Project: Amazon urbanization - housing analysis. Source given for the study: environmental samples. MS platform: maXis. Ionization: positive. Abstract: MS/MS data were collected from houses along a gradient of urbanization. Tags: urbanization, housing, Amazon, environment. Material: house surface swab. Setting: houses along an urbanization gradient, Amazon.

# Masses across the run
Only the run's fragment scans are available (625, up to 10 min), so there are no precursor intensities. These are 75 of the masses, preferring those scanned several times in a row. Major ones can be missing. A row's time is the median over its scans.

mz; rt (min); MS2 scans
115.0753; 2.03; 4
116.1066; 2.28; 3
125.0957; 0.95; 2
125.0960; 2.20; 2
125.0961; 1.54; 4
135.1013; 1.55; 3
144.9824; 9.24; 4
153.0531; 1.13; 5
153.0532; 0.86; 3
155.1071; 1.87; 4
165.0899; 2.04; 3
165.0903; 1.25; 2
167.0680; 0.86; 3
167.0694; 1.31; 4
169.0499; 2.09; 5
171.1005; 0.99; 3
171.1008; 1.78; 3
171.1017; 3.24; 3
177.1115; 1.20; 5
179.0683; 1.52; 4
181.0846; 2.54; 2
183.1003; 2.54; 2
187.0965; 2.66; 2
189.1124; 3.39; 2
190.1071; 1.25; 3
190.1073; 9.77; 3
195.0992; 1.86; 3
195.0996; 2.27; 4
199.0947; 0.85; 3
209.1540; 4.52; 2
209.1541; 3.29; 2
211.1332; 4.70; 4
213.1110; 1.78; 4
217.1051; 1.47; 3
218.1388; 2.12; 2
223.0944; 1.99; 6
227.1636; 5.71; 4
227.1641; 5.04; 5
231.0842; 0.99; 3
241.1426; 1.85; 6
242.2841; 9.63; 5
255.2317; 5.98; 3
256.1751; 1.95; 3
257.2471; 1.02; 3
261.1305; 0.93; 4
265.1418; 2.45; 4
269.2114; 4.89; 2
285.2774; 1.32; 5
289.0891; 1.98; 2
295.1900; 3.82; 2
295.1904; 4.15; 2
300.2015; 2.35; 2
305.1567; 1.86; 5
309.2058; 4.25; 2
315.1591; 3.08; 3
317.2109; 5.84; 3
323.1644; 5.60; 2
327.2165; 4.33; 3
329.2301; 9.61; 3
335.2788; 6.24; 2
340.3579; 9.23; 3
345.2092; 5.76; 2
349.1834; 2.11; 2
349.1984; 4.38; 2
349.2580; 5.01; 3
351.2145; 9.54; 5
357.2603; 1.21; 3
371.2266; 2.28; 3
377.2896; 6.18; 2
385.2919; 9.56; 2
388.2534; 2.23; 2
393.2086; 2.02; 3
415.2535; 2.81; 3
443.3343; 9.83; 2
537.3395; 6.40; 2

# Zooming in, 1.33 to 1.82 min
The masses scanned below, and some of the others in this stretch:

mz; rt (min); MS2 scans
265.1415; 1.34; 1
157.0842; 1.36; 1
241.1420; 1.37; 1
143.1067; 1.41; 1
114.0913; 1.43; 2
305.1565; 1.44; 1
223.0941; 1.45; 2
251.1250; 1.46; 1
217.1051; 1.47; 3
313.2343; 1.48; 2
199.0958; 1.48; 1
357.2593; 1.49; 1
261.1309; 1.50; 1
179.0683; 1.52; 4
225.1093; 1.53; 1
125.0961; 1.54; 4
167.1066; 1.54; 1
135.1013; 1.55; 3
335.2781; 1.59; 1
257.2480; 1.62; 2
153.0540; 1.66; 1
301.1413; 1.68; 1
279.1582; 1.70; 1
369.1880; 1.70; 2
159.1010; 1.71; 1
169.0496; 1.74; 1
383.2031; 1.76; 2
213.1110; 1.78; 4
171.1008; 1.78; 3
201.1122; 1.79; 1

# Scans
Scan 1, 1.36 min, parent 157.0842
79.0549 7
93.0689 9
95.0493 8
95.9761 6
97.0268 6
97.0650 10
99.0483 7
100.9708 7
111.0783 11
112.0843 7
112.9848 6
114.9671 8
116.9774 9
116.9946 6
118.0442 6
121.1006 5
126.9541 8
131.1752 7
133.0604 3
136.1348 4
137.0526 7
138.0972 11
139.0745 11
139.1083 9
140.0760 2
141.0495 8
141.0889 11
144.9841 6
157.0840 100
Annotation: Ion formula probably C6H14NaO3+. This ion alone may not settle the call.

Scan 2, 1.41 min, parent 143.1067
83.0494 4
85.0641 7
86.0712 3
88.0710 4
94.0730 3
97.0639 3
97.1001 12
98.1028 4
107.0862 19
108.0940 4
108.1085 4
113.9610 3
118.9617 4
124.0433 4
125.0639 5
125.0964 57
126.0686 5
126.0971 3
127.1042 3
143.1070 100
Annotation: Ion C8H15O2+, likely [M+H]+ of C8H14O2; structure open. Confidence 0.91. Likely class: Lactones.
Peaks: 83.0494 C5H7O+ (loss of C3H8O); 85.0641 C5H9O+ (loss of C3H6O); 97.0639 C6H9O+ (loss of C2H6O); 97.1001 C7H13+ (loss of CH2O2); 107.0862 C8H11+ (loss of 2 H2O); 125.0964 C8H13O+ (loss of H2O); 143.1070 C8H15O2+ precursor
Ranked candidates for C8H14O2 [M+H]+: 20% CCCC1CCCC(=O)O1; 12% gamma-Octanolactone, CCCCC1CCC(=O)O1; 68% none of these

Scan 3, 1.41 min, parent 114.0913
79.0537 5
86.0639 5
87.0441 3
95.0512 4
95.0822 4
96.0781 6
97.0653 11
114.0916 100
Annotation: The ion is C6H12NO+. A better scan would help confirm this.

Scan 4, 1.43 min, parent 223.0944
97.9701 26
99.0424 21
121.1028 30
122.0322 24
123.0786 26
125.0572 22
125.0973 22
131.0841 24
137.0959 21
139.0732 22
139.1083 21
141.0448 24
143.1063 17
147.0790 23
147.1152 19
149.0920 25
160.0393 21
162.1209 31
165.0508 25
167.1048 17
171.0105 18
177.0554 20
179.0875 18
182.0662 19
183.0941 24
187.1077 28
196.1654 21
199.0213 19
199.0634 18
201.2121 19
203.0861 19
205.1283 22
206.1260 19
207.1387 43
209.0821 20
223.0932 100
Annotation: Ion formula probably C10H16NaO4+. The call may need more than this one scan. Some main peaks are unassigned, so the spectrum may be mixed.

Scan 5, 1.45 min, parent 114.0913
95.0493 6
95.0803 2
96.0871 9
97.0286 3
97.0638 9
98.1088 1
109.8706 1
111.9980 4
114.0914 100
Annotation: The ion is C6H12NO+. A better scan would help confirm this.

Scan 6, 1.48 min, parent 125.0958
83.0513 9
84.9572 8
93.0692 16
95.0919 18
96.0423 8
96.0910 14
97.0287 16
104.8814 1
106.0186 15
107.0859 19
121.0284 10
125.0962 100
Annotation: The ion is C8H13O+.

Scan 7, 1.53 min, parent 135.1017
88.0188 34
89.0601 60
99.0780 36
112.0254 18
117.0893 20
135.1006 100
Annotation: Ion C6H15O3+, likely [M+H]+ of C6H14O3; structure open.

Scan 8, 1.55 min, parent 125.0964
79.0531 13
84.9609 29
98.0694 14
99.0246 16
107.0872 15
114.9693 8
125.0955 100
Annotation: Ion formula probably C8H13O+.

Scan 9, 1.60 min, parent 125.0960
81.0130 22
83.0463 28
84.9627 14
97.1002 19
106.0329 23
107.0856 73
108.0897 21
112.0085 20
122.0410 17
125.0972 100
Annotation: Ion formula probably C8H13O+.

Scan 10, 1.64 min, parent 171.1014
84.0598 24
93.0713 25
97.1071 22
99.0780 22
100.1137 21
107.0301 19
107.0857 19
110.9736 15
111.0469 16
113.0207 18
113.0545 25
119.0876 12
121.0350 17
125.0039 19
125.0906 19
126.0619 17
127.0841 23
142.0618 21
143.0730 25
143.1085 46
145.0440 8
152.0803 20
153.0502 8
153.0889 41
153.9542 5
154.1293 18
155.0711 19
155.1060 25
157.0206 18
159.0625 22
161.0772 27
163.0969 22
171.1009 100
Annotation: Ion formula probably C9H15O3+. A better scan would help confirm this. Some main peaks are unassigned, so the spectrum may be mixed.

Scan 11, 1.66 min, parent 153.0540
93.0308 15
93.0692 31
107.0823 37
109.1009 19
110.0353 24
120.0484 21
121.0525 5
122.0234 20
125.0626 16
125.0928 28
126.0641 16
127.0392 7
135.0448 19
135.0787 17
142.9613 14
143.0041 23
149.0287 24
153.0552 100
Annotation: Ion formula probably C8H9O3+. A better scan would help confirm this.

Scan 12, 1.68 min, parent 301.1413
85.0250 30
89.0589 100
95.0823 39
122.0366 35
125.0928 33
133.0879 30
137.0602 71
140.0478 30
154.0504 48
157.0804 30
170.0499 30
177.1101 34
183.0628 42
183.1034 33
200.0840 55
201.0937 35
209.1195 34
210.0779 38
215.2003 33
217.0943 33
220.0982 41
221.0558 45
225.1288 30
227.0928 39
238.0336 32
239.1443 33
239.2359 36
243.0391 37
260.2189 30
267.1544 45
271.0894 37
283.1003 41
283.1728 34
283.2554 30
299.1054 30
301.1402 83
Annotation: Ion formula probably C16H22NaO4+. This ion alone may not settle the call. Some main peaks are unassigned, so the spectrum may be mixed.

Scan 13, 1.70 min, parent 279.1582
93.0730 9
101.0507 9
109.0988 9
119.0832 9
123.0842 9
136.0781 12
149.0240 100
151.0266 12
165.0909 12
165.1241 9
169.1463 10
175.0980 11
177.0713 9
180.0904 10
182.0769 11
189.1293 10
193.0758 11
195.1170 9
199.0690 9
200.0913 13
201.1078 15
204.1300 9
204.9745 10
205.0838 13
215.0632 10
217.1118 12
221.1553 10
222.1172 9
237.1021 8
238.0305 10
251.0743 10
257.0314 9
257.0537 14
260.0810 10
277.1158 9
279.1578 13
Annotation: Ion formula probably C16H23O4+.

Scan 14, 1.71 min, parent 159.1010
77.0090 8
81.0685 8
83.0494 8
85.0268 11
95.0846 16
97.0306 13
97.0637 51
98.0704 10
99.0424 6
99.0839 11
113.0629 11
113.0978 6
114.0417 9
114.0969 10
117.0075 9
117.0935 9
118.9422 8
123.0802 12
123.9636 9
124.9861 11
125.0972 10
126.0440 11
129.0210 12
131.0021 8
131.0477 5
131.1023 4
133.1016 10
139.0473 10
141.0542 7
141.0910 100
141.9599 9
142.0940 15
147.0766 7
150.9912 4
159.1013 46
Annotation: The ion is C8H15O3+. Confidence 0.94.
Peaks: 83.0494 C5H7O+ (loss of C3H8O2); 95.0846 C7H11+ (loss of CH2O2 + H2O); 97.0637 C6H9O+ (loss of C2H6O2); 123.0802 C8H11O+ (loss of 2 H2O); 141.0910 C8H13O2+ (loss of H2O); 159.1013 C8H15O3+ precursor

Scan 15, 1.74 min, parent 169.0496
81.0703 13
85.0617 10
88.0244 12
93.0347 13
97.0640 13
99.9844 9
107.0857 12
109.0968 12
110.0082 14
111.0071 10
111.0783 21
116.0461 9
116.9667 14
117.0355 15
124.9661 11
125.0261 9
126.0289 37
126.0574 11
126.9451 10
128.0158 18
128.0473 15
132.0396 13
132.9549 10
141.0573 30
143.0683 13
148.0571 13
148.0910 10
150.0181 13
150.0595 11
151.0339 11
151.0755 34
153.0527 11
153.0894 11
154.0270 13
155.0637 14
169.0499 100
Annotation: Ion formula probably C8H9O4+. A better scan would help confirm this. Some main peaks are unassigned, so the spectrum may be mixed.

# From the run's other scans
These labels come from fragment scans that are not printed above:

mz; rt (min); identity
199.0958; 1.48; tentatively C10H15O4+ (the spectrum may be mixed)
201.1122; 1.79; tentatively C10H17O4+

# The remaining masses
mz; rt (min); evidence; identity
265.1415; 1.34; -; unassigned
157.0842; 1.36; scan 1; tentatively C6H14NaO3+
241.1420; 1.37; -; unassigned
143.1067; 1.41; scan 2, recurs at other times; probably C8H14O2 [M+H]+ (perhaps background, or a peak's tail)
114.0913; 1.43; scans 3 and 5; probably C6H12NO+
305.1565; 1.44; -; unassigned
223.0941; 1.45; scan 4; tentatively C10H16NaO4+ (the spectrum may be mixed)
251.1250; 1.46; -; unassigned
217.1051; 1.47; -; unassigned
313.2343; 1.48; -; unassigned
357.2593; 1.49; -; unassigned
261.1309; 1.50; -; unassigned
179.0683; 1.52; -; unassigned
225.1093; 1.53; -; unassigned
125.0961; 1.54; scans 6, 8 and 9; probably C8H13O+
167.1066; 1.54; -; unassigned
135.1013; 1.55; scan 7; probably C6H14O3 [M+H]+
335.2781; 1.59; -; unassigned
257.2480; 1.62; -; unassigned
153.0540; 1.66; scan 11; tentatively C8H9O3+
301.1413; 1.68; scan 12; tentatively C16H22NaO4+ (the spectrum may be mixed)
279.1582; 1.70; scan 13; tentatively C16H23O4+
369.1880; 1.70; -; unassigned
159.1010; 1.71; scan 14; C8H15O3+
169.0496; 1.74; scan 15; tentatively C8H9O4+ (the spectrum may be mixed)
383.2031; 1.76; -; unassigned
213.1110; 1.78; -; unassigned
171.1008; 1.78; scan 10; tentatively C9H15O3+ (the spectrum may be mixed)